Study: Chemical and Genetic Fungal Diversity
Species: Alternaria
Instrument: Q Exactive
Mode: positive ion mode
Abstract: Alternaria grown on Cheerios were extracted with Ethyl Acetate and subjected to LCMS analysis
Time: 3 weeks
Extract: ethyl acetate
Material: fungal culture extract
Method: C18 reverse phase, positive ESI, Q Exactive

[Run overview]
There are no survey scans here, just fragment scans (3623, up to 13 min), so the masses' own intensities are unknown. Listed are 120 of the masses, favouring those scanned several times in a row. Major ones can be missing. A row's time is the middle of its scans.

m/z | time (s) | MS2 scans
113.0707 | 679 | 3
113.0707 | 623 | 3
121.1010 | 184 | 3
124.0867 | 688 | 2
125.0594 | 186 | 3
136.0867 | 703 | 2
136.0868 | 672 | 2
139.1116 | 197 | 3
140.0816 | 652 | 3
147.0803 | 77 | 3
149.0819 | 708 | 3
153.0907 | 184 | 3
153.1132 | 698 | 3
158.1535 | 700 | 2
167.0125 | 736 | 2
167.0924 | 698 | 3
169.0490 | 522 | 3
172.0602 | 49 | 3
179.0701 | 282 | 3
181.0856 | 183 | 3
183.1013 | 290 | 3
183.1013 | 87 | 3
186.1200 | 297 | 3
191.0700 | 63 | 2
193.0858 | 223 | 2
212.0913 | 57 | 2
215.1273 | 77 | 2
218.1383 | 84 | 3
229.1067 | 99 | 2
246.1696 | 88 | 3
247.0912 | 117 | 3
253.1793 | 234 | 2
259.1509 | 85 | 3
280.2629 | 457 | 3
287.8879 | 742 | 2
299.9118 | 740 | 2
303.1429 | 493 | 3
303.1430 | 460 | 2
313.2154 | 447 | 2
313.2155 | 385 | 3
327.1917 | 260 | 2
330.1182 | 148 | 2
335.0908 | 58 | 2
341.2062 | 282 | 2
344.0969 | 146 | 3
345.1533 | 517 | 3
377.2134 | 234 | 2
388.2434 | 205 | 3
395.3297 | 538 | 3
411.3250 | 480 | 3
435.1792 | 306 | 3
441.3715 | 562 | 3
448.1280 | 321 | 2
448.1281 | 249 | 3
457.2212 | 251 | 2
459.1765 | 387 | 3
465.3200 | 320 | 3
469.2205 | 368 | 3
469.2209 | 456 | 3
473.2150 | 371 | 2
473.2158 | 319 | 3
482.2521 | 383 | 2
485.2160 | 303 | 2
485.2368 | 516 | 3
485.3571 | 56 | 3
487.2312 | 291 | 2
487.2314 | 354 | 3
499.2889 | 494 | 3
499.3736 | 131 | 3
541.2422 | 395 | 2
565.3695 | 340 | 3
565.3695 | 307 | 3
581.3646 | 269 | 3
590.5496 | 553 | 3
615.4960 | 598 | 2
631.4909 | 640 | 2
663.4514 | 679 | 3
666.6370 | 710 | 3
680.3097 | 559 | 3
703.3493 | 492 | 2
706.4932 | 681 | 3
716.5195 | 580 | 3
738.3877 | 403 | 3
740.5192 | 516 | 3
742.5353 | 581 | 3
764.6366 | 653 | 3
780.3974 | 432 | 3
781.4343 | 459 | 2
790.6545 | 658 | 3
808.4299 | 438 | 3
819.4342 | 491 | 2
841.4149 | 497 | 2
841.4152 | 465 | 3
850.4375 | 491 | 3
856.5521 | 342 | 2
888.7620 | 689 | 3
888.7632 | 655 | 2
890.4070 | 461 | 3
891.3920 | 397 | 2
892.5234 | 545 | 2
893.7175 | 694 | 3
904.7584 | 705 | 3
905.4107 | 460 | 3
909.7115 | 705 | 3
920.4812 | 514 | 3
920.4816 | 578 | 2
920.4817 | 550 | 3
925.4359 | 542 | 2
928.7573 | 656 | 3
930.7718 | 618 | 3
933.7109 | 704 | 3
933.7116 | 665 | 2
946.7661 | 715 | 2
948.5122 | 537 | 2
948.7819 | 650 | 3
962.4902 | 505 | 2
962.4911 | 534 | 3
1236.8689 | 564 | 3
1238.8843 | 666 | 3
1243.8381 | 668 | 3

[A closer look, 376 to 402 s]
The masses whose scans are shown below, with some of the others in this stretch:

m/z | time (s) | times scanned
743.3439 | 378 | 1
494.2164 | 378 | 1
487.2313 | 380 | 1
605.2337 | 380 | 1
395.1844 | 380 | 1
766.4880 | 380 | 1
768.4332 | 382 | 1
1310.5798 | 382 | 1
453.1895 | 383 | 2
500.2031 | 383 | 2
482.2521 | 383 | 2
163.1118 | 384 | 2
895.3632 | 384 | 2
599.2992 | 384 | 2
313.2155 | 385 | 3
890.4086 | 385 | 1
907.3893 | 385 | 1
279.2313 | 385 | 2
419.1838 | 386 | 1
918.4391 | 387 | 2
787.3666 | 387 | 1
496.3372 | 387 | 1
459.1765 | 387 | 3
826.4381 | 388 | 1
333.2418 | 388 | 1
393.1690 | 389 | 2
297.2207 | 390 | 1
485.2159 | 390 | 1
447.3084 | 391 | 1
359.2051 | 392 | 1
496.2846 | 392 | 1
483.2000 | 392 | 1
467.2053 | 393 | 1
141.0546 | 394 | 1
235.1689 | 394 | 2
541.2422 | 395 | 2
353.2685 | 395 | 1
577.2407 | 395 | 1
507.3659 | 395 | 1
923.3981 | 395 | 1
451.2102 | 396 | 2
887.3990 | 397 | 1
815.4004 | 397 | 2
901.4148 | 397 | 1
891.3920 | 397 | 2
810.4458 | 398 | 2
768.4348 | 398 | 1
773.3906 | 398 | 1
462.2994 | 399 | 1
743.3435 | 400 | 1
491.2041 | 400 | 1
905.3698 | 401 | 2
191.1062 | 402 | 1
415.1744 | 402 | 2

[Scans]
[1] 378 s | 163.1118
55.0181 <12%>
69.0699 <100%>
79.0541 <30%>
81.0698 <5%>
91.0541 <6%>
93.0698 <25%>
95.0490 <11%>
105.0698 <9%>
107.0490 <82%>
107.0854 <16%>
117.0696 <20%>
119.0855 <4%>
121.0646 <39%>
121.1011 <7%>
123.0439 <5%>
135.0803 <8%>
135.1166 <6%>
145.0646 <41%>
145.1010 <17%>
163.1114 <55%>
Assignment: Composition C11H15O+; not identified further. Confidence 0.99.
Fragment ions:
55.0181 C3H3O+
69.0699 C5H9+
79.0541 C6H7+
81.0698 C6H9+
91.0541 C7H7+
93.0698 C7H9+
95.0490 C6H7O+
105.0698 C8H9+
107.0490 C7H7O+
107.0854 C8H11+
117.0696 C9H9+
119.0855 C9H11+
121.0646 C8H9O+
121.1011 C9H13+
135.0803 C9H11O+
135.1166 C10H15+
145.1010 C11H13+
163.1114 precursor

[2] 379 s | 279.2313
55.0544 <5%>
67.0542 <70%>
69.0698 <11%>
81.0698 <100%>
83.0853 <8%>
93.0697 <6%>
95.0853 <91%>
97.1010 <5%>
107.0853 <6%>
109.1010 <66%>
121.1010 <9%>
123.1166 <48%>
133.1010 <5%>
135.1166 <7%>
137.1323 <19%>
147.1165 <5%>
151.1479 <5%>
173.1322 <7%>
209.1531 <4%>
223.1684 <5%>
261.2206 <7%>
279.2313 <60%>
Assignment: Composition C18H31O2+; not identified further. Confidence 1.00. Likely class: Fatty Acyls.
Fragment ions:
55.0544 C4H7+
67.0542 C5H7+
69.0698 C5H9+
81.0698 C6H9+
83.0853 C6H11+
93.0697 C7H9+
95.0853 C7H11+
97.1010 C7H13+
107.0853 C8H11+
109.1010 C8H13+
121.1010 C9H13+
123.1166 C9H15+
133.1010 C10H13+
135.1166 C10H15+
137.1323 C10H17+
147.1165 C11H15+
151.1479 C11H19+
209.1531 C13H21O2+
223.1684 C14H23O2+
261.2206 C18H29O+
279.2313 precursor

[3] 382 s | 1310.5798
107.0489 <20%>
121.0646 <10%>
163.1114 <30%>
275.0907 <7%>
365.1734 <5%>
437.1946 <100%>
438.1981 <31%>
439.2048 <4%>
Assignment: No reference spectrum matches. No confident formula. Small ions: 163.1114 C11H15O+, 121.0646 C8H9O+, 107.0489 C7H7O+.

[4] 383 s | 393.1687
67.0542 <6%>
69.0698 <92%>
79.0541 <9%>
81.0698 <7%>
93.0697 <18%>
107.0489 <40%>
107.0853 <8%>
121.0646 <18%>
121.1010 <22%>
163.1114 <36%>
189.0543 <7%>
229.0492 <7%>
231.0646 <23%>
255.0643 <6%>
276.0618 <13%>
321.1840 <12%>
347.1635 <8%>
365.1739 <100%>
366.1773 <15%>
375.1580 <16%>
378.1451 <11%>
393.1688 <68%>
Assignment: Composition C24H25O5+; not identified further. Confidence 0.99.
Fragment ions:
67.0542 C5H7+
69.0698 C5H9+
79.0541 C6H7+
81.0698 C6H9+
93.0697 C7H9+
107.0489 C7H7O+
107.0853 C8H11+
121.0646 C8H9O+
121.1010 C9H13+
163.1114 C11H15O+
189.0543 C11H9O3+
229.0492 C13H9O4+
231.0646 C13H11O4+
255.0643 C15H11O4+
321.1840 C22H25O2+
347.1635 C23H23O3+
365.1739 C23H25O4+
375.1580 C24H23O4+
378.1451 C23H22O5+•
393.1688 precursor

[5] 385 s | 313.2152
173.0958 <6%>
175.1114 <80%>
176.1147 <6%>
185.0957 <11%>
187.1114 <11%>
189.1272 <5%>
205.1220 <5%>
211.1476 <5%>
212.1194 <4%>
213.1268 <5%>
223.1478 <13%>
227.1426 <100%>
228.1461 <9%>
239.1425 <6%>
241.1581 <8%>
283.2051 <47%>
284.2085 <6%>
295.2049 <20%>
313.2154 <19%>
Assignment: Composition C21H29O2+; not identified further. Confidence 1.00.
Fragment ions:
173.0958 C12H13O+
175.1114 C12H15O+
185.0957 C13H13O+
187.1114 C13H15O+
189.1272 C13H17O+
205.1220 C13H17O2+
211.1476 C16H19+
213.1268 C15H17O+
223.1478 C17H19+
227.1426 C16H19O+
239.1425 C17H19O+
241.1581 C17H21O+
283.2051 C20H27O+
295.2049 C21H27O+
313.2154 precursor

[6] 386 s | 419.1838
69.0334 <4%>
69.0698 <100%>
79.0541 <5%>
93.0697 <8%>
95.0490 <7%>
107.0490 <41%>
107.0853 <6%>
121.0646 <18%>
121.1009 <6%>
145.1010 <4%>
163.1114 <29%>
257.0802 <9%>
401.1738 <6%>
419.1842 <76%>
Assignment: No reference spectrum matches. Ranked ion formulas (unconfirmed): C26H27O5+, score 0.85; C18H31N2O7S+, score 0.12. Under C26H27O5+: peaks explained: 401.1738 C26H25O4+, 257.0802 C15H13O4+, 163.1114 C11H15O+, 145.1010 C11H13+, 121.1009 C9H13+, 121.0646 C8H9O+, 107.0853 C8H11+, 107.0490 C7H7O+, 95.0490 C6H7O+, 93.0697 C7H9+, 79.0541 C6H7+, 69.0698 C5H9+, 69.0334 C4H5O+.

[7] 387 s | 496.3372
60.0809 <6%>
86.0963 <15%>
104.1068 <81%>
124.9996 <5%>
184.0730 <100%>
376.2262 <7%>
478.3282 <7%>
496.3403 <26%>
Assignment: Lipid: LPC 16:0 (C24H50NO7P, [M+H]+).
Fragment ions:
60.0809 C3H10N+
86.0963 C5H12N+
104.1068 C5H14NO+
124.9996 C2H6O4P+
184.0730 C5H15NO4P+
478.3282 C24H49NO6P+
496.3403 precursor

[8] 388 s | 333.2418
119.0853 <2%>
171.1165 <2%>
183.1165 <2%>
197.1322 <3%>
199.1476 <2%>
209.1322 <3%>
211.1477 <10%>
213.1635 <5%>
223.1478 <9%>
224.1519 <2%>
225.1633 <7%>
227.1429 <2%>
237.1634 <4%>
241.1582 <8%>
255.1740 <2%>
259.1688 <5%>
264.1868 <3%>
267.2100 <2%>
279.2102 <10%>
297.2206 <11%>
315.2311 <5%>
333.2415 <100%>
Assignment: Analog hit: 2b-Hydroxycholate | CC(CCC(=O)O)C1CCC2C3C(O)CC4CC(O)C(O)CC4(C)C3CC(O)C12C | [M+H-2H2O]+ | delta -56.0262 | -C3H4O. Ion formula C21H33O3+. Treat the relationship as a lead only.
Fragment ions:
119.0853 C9H11+
171.1165 C13H15+
183.1165 C14H15+
199.1476 C15H19+
213.1635 C16H21+
237.1634 C18H21+
255.1740 C18H23O+
259.1688 C17H23O2+
279.2102 C21H27+
297.2206 C21H29O+
315.2311 C21H31O2+
333.2415 precursor

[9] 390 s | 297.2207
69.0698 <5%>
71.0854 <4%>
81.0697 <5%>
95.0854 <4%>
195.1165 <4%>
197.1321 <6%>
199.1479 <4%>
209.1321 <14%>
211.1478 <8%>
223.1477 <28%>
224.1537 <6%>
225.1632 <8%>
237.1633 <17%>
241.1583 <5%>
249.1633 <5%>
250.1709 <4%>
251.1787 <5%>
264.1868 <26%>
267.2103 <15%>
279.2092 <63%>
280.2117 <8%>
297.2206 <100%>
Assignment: Composition C21H29O+; not identified further. Confidence 0.96.
Fragment ions:
69.0698 C5H9+
71.0854 C5H11+
81.0697 C6H9+
95.0854 C7H11+
195.1165 C15H15+
197.1321 C15H17+
199.1479 C15H19+
209.1321 C16H17+
211.1478 C16H19+
223.1477 C17H19+
225.1632 C17H21+
237.1633 C18H21+
241.1583 C17H21O+
249.1633 C19H21+
251.1787 C19H23+
264.1868 C20H24+•
267.2103 C20H27+
279.2092 C21H27+
297.2206 precursor

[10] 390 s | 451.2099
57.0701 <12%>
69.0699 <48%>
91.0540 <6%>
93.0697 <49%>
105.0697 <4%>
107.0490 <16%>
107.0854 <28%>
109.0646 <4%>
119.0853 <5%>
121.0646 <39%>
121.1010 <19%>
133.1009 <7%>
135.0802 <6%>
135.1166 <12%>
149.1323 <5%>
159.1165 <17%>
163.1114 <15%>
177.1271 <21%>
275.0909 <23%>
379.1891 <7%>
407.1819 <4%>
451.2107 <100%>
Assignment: Composition C27H31O6+; not identified further. Confidence 0.93.
Fragment ions:
57.0701 C4H9+
69.0699 C5H9+
91.0540 C7H7+
93.0697 C7H9+
105.0697 C8H9+
107.0490 C7H7O+
107.0854 C8H11+
109.0646 C7H9O+
119.0853 C9H11+
121.0646 C8H9O+
121.1010 C9H13+
133.1009 C10H13+
135.0802 C9H11O+
135.1166 C10H15+
149.1323 C11H17+
159.1165 C12H15+
163.1114 C11H15O+
177.1271 C12H17O+
275.0909 C15H15O5+
379.1891 C24H27O4+
451.2107 precursor

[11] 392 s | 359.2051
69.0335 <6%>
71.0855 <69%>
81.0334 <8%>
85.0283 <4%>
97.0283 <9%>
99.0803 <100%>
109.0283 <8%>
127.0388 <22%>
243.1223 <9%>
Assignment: Composition C18H31O7+; not identified further. Confidence 0.99.
Fragment ions:
69.0335 C4H5O+
71.0855 C5H11+
81.0334 C5H5O+
85.0283 C4H5O2+
97.0283 C5H5O2+
99.0803 C6H11O+
109.0283 C6H5O2+
127.0388 C6H7O3+
243.1223 C12H19O5+

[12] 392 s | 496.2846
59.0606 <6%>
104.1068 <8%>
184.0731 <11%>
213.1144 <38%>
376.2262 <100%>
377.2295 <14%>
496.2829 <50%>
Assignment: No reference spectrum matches. No confident formula. Small ions: 104.1068 C5H14NO+, 59.0606 C2H7N2+.

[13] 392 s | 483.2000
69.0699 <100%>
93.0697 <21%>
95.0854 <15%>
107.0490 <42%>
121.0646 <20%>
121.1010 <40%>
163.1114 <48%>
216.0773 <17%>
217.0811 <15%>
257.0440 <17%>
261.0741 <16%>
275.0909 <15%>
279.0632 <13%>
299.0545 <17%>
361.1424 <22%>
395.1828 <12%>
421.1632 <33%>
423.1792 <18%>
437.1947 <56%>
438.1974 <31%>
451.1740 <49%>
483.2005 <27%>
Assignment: Tentative composition C27H31O8+. Confidence 0.88.
Fragment ions:
69.0699 C5H9+
93.0697 C7H9+
95.0854 C7H11+
107.0490 C7H7O+
121.0646 C8H9O+
121.1010 C9H13+
163.1114 C11H15O+
216.0773 C13H12O3+•
257.0440 C14H9O5+
275.0909 C15H15O5+
299.0545 C16H11O6+
361.1424 C23H21O4+
421.1632 C25H25O6+
423.1792 C25H27O6+
437.1947 C26H29O6+
451.1740 C26H27O7+
483.2005 precursor

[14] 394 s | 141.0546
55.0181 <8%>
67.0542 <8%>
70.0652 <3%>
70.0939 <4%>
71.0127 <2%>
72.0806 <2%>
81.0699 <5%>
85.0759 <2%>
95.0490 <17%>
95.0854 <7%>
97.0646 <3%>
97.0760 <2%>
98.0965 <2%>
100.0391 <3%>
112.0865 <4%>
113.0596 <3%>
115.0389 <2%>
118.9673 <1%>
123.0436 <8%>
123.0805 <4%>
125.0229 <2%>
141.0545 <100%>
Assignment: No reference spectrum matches. No confident formula. Mass differences fit H2O to 123.0436, CO2 to 97.0646, CH2O2 to 95.0490, C2H2O3 to 67.0542. Small ions: 125.0229 C6H5O3+, 123.0436 C7H7O2+, 115.0389 C5H7O3+, 113.0596 C6H9O2+, 100.0391 C4H6NO2+, 97.0646 C6H9O+, 95.0490 C6H7O+, 81.0699 C6H9+, 71.0127 C3H3O2+, 67.0542 C5H7+, 55.0181 C3H3O+.

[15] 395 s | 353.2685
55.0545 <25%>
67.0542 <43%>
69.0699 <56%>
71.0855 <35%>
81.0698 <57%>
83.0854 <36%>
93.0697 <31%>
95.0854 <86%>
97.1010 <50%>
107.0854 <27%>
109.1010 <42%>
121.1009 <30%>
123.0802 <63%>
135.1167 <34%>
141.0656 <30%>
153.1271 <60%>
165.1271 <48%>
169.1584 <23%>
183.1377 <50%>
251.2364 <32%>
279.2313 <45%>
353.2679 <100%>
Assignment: Tentatively the lipid MG 18:2;O (C21H38O5, [M+H-H2O]+). Confidence 0.51.
Fragment ions:
55.0545 C4H7+
67.0542 C5H7+
69.0699 C5H9+
71.0855 C5H11+
81.0698 C6H9+
83.0854 C6H11+
93.0697 C7H9+
95.0854 C7H11+
97.1010 C7H13+
107.0854 C8H11+
109.1010 C8H13+
121.1009 C9H13+
123.0802 C8H11O+
135.1167 C10H15+
153.1271 C10H17O+
165.1271 C11H17O+
169.1584 C11H21O+
183.1377 C11H19O2+
251.2364 C17H31O+
279.2313 C18H31O2+
353.2679 precursor

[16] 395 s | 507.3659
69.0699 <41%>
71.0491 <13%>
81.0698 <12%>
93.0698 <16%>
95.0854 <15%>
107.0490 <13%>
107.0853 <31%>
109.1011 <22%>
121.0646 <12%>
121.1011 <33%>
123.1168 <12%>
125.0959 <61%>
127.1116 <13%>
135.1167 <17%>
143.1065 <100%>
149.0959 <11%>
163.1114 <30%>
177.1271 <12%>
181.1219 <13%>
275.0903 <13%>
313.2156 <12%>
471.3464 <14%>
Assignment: C30H51O6+; most likely C30H50O6 as [M+H]+. No structure assigned. Confidence 0.74.
Fragment ions:
69.0699 C5H9+
71.0491 C4H7O+
81.0698 C6H9+
93.0698 C7H9+
95.0854 C7H11+
107.0490 C7H7O+
107.0853 C8H11+
109.1011 C8H13+
121.0646 C8H9O+
121.1011 C9H13+
123.1168 C9H15+
125.0959 C8H13O+
127.1116 C8H15O+
135.1167 C10H15+
143.1065 C8H15O2+
149.0959 C10H13O+
163.1114 C11H15O+
177.1271 C12H17O+
181.1219 C11H17O2+
471.3464 C30H47O4+

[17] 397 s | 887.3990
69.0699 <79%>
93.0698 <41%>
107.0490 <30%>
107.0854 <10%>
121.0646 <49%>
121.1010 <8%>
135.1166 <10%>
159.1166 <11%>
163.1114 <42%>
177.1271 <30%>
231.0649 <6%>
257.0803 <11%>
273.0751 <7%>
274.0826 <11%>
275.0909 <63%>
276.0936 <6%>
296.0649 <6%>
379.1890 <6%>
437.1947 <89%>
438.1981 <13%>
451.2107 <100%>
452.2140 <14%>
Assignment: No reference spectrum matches. No confident formula. Small ions: 163.1114 C11H15O+, 159.1166 C12H15+, 135.1166 C10H15+, 121.1010 C9H13+, 121.0646 C8H9O+, 107.0854 C8H11+, 107.0490 C7H7O+, 93.0698 C7H9+, 69.0699 C5H9+.

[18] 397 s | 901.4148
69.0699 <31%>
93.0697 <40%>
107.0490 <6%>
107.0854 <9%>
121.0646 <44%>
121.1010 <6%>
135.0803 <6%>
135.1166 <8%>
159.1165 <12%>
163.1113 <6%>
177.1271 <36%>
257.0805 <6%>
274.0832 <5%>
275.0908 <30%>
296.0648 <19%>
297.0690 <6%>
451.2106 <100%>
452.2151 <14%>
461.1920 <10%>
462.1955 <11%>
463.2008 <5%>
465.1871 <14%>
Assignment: Possibly a dimer of the ion at 451.2106. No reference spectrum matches. No confident formula. Small ions: 163.1113 C11H15O+, 159.1165 C12H15+, 135.1166 C10H15+, 135.0803 C9H11O+, 121.1010 C9H13+, 121.0646 C8H9O+, 107.0854 C8H11+, 107.0490 C7H7O+, 93.0697 C7H9+, 69.0699 C5H9+.

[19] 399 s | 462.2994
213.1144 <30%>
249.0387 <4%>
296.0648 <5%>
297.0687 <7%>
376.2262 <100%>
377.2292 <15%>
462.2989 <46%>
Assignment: Tentative composition C30H40NO3+. Confidence 0.80.
Fragment ions:
213.1144 C14H15NO+•
376.2262 C25H30NO2+
462.2989 precursor

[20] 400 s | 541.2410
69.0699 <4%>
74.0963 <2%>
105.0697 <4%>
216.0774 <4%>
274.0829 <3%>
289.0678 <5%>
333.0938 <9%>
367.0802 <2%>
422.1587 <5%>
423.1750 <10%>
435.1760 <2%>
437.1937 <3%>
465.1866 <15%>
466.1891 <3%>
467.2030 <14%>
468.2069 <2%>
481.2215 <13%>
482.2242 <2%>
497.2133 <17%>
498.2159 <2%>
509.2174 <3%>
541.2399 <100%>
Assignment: C28H38NaO9+; most likely C28H38O9 as [M+Na]+. No structure assigned. Confidence 0.93.
Fragment ions:
69.0699 C5H9+
105.0697 C8H9+
216.0774 C13H12O3+•
274.0829 C15H14O5+•
289.0678 C13H14NaO6+
333.0938 C15H18NaO7+
435.1760 C24H28NaO6+
465.1866 C25H30NaO7+
467.2030 C25H32NaO7+
481.2215 C28H33O7+
497.2133 C26H34NaO8+
541.2399 precursor

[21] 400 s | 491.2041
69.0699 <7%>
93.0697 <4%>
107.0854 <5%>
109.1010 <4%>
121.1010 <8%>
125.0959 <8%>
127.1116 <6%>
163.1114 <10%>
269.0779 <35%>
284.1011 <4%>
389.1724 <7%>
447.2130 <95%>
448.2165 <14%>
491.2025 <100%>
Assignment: C27H32NaO7+; most likely C27H32O7 as [M+Na]+. No structure assigned. Confidence 0.99.
Fragment ions:
69.0699 C5H9+
93.0697 C7H9+
107.0854 C8H11+
109.1010 C8H13+
121.1010 C9H13+
125.0959 C8H13O+
127.1116 C8H15O+
163.1114 C11H15O+
269.0779 C14H14NaO4+
389.1724 C23H26NaO4+
447.2130 C26H32NaO5+
491.2025 precursor

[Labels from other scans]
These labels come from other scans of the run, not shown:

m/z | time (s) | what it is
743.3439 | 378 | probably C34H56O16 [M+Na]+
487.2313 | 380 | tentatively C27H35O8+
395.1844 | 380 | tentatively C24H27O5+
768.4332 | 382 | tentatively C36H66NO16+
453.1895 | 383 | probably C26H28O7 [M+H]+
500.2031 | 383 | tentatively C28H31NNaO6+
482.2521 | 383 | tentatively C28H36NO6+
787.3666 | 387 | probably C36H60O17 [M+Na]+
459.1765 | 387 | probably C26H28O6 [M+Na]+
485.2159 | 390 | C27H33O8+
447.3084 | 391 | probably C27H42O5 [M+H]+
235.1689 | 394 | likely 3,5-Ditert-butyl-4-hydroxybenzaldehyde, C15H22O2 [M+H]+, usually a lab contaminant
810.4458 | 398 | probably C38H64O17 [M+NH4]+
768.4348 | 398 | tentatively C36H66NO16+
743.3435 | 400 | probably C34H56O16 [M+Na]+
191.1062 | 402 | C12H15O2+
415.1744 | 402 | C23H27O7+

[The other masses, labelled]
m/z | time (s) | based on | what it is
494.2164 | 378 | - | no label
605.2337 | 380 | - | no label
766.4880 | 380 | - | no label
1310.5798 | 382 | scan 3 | no label
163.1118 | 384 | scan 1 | C11H15O+
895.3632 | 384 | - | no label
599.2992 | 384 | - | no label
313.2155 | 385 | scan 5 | C21H29O2+
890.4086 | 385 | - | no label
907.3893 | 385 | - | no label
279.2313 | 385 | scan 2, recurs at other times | C18H31O2+ (perhaps background, or a peak's tail)
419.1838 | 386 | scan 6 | no label
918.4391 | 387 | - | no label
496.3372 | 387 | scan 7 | LPC 16:0, C24H50NO7P [M+H]+
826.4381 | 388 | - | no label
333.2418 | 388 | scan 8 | C21H33O3+
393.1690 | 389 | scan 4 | C24H25O5+
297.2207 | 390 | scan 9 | C21H29O+
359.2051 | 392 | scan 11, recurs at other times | C18H31O7+ (perhaps background, or a peak's tail)
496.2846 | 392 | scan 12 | no label
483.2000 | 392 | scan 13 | tentatively C27H31O8+
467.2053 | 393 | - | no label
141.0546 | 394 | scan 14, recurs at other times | no label (perhaps background, or a peak's tail)
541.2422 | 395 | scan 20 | probably C28H38O9 [M+Na]+
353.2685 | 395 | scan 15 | tentatively MG 18:2;O, C21H38O5 [M+H-H2O]+
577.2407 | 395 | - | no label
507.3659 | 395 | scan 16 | probably C30H50O6 [M+H]+
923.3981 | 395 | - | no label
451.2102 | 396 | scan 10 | C27H31O6+
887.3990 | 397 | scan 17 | no label
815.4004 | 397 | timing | probably [M+Na]+ of the molecule that gives 810.4458 (C38H64O17)
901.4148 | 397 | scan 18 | no label
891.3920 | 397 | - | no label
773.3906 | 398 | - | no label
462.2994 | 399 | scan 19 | tentatively C30H40NO3+
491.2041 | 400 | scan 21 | probably C27H32O7 [M+Na]+
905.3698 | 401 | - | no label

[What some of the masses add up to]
- At 398 s, 2 masses probably come from one molecule, C38H64O17: 810.4458 [M+NH4]+ and 815.4004 [M+Na]+.